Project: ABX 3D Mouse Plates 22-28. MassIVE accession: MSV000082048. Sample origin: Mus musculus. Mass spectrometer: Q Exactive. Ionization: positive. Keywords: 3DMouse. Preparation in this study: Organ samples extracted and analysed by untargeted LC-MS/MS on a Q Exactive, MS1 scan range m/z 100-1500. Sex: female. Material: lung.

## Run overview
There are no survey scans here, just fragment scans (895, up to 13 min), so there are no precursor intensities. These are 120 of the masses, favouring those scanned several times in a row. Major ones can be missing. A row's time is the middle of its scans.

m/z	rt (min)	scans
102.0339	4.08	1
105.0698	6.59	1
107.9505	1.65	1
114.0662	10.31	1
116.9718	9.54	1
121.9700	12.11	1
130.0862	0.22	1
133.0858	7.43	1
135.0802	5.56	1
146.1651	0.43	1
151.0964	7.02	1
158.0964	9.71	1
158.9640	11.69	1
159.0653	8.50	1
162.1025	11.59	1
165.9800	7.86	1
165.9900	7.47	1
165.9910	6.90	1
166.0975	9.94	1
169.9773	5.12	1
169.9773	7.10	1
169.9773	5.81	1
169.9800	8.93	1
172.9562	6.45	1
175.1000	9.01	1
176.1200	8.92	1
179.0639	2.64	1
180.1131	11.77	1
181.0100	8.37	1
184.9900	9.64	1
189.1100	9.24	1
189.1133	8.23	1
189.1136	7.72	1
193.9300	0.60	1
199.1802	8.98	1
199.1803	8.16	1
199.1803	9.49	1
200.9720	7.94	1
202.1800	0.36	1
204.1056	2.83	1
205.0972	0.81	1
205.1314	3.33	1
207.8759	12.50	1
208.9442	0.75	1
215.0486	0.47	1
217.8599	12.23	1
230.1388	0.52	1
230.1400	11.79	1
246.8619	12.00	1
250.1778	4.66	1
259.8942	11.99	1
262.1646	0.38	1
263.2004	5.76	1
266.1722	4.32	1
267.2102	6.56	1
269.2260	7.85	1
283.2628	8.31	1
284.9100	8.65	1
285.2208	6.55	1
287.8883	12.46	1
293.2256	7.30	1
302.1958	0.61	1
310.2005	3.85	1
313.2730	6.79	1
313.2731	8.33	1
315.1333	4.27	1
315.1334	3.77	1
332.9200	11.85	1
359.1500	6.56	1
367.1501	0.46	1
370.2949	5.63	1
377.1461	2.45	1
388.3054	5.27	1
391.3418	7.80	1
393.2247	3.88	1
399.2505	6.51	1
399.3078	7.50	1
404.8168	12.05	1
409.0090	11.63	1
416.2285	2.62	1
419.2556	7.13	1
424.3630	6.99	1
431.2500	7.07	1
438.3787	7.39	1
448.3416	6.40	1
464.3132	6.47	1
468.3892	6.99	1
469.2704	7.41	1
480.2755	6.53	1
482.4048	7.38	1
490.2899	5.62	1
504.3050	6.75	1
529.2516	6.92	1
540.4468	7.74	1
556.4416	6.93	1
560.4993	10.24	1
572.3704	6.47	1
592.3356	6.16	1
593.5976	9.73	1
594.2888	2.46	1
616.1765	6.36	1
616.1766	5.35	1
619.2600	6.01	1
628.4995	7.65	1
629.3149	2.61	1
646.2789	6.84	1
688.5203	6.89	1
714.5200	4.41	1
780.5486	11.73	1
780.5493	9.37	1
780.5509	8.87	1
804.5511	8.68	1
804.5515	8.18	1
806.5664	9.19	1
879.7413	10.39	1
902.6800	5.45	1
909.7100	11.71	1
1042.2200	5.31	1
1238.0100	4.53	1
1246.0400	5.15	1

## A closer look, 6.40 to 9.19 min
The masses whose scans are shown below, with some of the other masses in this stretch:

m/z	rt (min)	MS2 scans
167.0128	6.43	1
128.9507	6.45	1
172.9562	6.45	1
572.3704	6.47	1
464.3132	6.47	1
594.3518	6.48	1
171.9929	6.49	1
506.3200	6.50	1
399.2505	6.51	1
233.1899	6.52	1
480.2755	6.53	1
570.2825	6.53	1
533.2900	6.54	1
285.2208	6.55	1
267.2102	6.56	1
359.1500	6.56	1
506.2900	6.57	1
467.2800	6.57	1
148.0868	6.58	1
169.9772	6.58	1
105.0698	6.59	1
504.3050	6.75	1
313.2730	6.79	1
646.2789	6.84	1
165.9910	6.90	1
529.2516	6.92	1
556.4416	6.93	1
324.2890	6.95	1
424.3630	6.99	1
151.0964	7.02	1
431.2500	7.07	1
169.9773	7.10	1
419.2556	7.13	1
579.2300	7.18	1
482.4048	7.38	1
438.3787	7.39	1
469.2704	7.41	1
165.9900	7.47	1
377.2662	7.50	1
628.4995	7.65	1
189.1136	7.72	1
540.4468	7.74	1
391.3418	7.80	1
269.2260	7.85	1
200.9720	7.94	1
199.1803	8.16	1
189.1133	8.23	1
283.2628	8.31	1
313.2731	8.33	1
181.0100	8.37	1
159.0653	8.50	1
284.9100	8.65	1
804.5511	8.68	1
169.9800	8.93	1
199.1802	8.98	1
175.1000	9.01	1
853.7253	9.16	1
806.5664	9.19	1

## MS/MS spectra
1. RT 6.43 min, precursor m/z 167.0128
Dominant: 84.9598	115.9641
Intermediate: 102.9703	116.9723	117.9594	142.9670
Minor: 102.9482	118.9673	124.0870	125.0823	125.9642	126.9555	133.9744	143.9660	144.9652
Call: Reads as inorganic or metal-containing ion. (p = 0.80)

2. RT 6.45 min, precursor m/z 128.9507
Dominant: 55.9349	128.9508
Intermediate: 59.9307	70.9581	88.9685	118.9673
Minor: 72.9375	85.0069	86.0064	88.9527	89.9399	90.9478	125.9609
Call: Reads as inorganic or metal-containing ion. (p = 0.80)

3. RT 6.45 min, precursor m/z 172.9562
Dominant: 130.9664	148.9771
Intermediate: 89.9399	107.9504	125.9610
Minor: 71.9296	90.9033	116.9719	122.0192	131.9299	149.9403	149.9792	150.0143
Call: Reads as inorganic or metal-containing ion. (p = 0.80)

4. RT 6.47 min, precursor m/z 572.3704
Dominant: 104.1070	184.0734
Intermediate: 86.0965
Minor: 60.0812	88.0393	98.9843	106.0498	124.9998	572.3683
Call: [M+H]+ of LPC 22:4, C30H54NO7P (rule-based lipid annotation).
Fragment ions:
  m/z 572.3683 C30H55NO7P+ (precursor)
  m/z 184.0734 C5H15NO4P+
  m/z 124.9998 C2H6O4P+
  m/z 106.0498 C3H8NO3+
  m/z 104.1070 C5H14NO+
  m/z 98.9843 H4O4P+
  m/z 88.0393 C3H6NO2+
  m/z 86.0965 C5H12N+
  m/z 60.0812 C3H10N+

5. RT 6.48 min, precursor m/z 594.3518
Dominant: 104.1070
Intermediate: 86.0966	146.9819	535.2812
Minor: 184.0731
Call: Comes out with scan 4, and the two masses fit one molecule, C30H54NO7P, as [M+H]+ there and [M+Na]+ here. Tentatively the lipid LPC 22:4 (C30H54NO7P, [M+Na]+). (p = 0.62).
Fragment ions:
  m/z 535.2812 C27H45NaO7P+ (loss of C3H9N)
  m/z 146.9819 C2H5NaO4P+
  m/z 104.1070 C5H14NO+
  m/z 86.0966 C5H12N+

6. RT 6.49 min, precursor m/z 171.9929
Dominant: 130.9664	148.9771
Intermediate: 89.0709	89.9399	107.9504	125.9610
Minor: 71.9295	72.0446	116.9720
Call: Reads as inorganic or metal-containing ion. (p = 0.80)

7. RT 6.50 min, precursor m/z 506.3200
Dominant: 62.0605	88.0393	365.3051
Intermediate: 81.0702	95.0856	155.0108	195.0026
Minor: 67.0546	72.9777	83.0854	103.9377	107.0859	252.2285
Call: Low-mass fragments fit 107.0859 C8H11+, 95.0856 C7H11+, 88.0393 C3H6NO2+, 83.0854 C6H11+, 81.0702 C6H9+, 67.0546 C5H7+, 62.0605 C2H8NO+. Formula: undetermined. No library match.

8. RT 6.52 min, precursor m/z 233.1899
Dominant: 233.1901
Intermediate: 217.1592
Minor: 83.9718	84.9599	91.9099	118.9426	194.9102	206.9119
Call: Ion formula C16H25O+; adduct and structure open. A better scan would help confirm this.

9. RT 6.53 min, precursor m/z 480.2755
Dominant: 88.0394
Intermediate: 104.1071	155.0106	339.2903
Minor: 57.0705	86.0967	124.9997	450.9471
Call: Low-mass fragments fit 104.1071 C5H14NO+, 88.0394 C3H6NO2+. Commonly read as 104.1071 (choline), though other structures fit. Formula: undetermined. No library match.

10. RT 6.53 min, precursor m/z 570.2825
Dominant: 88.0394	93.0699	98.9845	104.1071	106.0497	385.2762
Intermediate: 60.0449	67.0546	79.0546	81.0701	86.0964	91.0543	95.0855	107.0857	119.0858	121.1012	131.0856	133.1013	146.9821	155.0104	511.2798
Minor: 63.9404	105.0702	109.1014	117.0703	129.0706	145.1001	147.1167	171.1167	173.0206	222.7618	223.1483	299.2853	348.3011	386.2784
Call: Tentatively the lipid LPS 22:6 (C28H44NO9P, [M+H]+). (p = 0.60).
Fragment ions:
  m/z 223.1483 C17H19+
  m/z 173.0206 C3H10O6P+
  m/z 171.1167 C13H15+
  m/z 155.0104 C3H8O5P+
  m/z 147.1167 C11H15+
  m/z 133.1013 C10H13+
  m/z 131.0856 C10H11+
  m/z 129.0706 C10H9+
  m/z 121.1012 C9H13+
  m/z 119.0858 C9H11+
  m/z 117.0703 C9H9+
  m/z 109.1014 C8H13+
  m/z 107.0857 C8H11+
  m/z 106.0497 C3H8NO3+
  m/z 105.0702 C8H9+
  m/z 104.1071 C5H14NO+
  m/z 98.9845 H4O4P+
  m/z 95.0855 C7H11+
  m/z 93.0699 C7H9+
  m/z 91.0543 C7H7+
  m/z 88.0394 C3H6NO2+
  m/z 86.0964 C5H12N+
  m/z 81.0701 C6H9+
  m/z 79.0546 C6H7+
  m/z 67.0546 C5H7+
  m/z 60.0449 C2H6NO+

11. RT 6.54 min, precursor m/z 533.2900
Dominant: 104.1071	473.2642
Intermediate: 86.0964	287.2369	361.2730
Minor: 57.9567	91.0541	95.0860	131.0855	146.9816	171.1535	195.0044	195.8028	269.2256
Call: Low-mass fragments fit 131.0855 C10H11+, 104.1071 C5H14NO+, 95.0860 C7H11+, 91.0541 C7H7+, 86.0964 C5H12N+. Commonly read as 104.1071 (choline), though other structures fit. Formula: undetermined. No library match.

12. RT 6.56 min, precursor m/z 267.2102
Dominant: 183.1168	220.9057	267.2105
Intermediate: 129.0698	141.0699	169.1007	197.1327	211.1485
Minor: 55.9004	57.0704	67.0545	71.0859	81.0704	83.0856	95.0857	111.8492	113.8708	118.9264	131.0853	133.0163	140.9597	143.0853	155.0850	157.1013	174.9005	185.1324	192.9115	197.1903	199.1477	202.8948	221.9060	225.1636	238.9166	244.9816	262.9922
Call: Tentative composition C20H27+. (p = 0.57).
Fragment ions:
  m/z 267.2105 C20H27+ (precursor)
  m/z 225.1636 C17H21+ (loss of C3H6)
  m/z 211.1485 C16H19+ (loss of C4H8)
  m/z 199.1477 C15H19+ (loss of C5H8)
  m/z 197.1327 C15H17+ (loss of C5H10)
  m/z 185.1324 C14H17+ (loss of C6H10)
  m/z 183.1168 C14H15+ (loss of C6H12)
  m/z 169.1007 C13H13+ (loss of C7H14)
  m/z 157.1013 C12H13+
  m/z 155.0850 C12H11+
  m/z 143.0853 C11H11+
  m/z 141.0699 C11H9+
  m/z 131.0853 C10H11+
  m/z 129.0698 C10H9+
  m/z 95.0857 C7H11+
  m/z 83.0856 C6H11+
  m/z 81.0704 C6H9+
  m/z 71.0859 C5H11+
  m/z 67.0545 C5H7+
  m/z 57.0704 C4H9+

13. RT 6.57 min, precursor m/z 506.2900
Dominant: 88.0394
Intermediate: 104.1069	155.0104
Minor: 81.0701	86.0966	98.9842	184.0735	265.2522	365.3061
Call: Tentatively the lipid LPS O-18:3 (C24H44NO8P, [M+H]+). (p = 0.54).
Fragment ions:
  m/z 365.3061 C23H41O3+
  m/z 265.2522 C18H33O+
  m/z 184.0735 C5H15NO4P+
  m/z 155.0104 C3H8O5P+
  m/z 104.1069 C5H14NO+
  m/z 98.9842 H4O4P+
  m/z 88.0394 C3H6NO2+
  m/z 86.0966 C5H12N+
  m/z 81.0701 C6H9+

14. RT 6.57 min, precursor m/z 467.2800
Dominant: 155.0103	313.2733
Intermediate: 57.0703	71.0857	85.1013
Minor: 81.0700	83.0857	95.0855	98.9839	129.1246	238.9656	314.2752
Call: Low-mass fragments fit 95.0855 C7H11+, 85.1013 C6H13+, 83.0857 C6H11+, 81.0700 C6H9+, 71.0857 C5H11+, 57.0703 C4H9+. Formula: undetermined. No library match.

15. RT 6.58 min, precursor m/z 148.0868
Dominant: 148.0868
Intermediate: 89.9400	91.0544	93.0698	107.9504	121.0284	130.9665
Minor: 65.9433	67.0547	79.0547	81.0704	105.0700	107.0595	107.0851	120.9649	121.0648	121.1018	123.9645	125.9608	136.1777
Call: Ion formula C8H10N3+; adduct and structure open. A better scan would help confirm this.

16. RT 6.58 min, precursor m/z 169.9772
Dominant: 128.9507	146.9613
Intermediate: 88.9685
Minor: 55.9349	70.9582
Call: Reads as inorganic or metal-containing ion. (p = 0.80)

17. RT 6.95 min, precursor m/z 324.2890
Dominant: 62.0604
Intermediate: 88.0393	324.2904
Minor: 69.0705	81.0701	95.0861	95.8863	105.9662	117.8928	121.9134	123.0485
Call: NAE 18:2, C20H37NO2, [M+H]+; N-acylethanolamine by its class-specific fragments. The chain is known only by its carbons and double bonds.
Fragment ions:
  m/z 324.2904 C20H38NO2+ (precursor)
  m/z 95.0861 C7H11+
  m/z 88.0393 C3H6NO2+
  m/z 81.0701 C6H9+
  m/z 69.0705 C5H9+
  m/z 62.0604 C2H8NO+

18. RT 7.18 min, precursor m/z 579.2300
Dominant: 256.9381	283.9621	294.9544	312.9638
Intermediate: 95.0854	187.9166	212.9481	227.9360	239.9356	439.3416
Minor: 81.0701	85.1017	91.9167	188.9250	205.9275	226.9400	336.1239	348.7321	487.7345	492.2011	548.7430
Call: Low-mass fragments fit 95.0854 C7H11+, 85.1017 C6H13+, 81.0701 C6H9+. Formula: undetermined. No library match.

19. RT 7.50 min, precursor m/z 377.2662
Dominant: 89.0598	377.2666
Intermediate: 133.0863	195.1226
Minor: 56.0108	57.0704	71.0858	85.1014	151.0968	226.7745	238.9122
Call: Tentatively the lipid MG 18:2 (C21H38O4, [M+Na]+). Another ion of the same compound would help confirm this. (p = 0.62).
Fragment ions:
  m/z 377.2666 C21H38NaO4+ (precursor)
  m/z 151.0968 C6H15O4+
  m/z 85.1014 C6H13+
  m/z 71.0858 C5H11+
  m/z 57.0704 C4H9+

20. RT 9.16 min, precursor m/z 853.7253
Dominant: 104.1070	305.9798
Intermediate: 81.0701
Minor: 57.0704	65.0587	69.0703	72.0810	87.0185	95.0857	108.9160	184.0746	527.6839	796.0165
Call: Tentative composition C53H98NaO6+. Another ion of the same compound would help confirm this. Much of the strong signal is not assigned to this ion.

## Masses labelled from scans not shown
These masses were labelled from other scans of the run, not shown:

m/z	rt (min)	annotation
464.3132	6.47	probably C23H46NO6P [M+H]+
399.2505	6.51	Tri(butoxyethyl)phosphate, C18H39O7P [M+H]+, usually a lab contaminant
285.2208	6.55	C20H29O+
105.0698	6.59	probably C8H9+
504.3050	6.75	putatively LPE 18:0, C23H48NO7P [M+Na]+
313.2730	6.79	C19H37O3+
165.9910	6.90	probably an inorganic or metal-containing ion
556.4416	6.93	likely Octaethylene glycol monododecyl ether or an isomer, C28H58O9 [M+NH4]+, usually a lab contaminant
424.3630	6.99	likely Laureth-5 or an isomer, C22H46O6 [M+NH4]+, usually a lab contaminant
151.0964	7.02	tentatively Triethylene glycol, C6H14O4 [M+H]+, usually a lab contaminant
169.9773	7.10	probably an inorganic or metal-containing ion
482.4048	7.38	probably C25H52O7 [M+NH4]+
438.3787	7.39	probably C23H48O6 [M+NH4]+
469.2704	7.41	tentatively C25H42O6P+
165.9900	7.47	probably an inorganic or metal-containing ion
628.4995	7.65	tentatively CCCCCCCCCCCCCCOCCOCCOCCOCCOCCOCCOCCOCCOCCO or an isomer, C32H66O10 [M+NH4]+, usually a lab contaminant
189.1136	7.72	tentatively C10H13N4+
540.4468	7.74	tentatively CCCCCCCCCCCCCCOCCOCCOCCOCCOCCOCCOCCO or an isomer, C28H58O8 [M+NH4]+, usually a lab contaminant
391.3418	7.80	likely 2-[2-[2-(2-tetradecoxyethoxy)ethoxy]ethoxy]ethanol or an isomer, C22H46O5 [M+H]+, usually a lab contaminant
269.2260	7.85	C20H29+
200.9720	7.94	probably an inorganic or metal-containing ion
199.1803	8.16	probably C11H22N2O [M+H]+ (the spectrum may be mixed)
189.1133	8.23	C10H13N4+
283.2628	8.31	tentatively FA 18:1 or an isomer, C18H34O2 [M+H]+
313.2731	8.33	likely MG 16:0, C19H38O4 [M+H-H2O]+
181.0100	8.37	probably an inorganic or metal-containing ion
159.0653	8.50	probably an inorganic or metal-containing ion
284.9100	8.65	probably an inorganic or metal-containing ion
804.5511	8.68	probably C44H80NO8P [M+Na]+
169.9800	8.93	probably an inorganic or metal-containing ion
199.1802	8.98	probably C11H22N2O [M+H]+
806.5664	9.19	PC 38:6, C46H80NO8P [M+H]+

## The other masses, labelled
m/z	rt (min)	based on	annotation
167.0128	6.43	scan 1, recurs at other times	probably an inorganic or metal-containing ion (perhaps background, or a peak's tail)
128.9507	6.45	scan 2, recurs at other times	probably an inorganic or metal-containing ion (perhaps background, or a peak's tail)
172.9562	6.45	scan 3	probably an inorganic or metal-containing ion
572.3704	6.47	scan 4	LPC 22:4, C30H54NO7P [M+H]+
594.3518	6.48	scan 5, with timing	probably [M+Na]+ of the molecule that gives 572.3704 (LPC 22:4)
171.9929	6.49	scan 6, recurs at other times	probably an inorganic or metal-containing ion (perhaps background, or a peak's tail)
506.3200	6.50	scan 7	no label
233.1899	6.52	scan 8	probably C16H25O+
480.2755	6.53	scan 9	no label
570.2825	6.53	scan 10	tentatively LPS 22:6, C28H44NO9P [M+H]+
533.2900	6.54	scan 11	no label
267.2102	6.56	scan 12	tentatively C20H27+
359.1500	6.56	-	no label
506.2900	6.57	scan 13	tentatively LPS O-18:3, C24H44NO8P [M+H]+
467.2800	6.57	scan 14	no label
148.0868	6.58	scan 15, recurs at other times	probably C8H10N3+ (perhaps background, or a peak's tail)
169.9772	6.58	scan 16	probably an inorganic or metal-containing ion
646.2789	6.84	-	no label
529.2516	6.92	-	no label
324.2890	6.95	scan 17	NAE 18:2, C20H37NO2 [M+H]+
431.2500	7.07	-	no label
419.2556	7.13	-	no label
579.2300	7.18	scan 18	no label
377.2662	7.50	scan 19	tentatively MG 18:2, C21H38O4 [M+Na]+
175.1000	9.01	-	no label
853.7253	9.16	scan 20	tentatively C53H98NaO6+ (the spectrum may be mixed)

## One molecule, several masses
- At 6.47 min, 2 masses probably come from one molecule, LPC 22:4 (C30H54NO7P): 572.3704 [M+H]+ and 594.3518 [M+Na]+.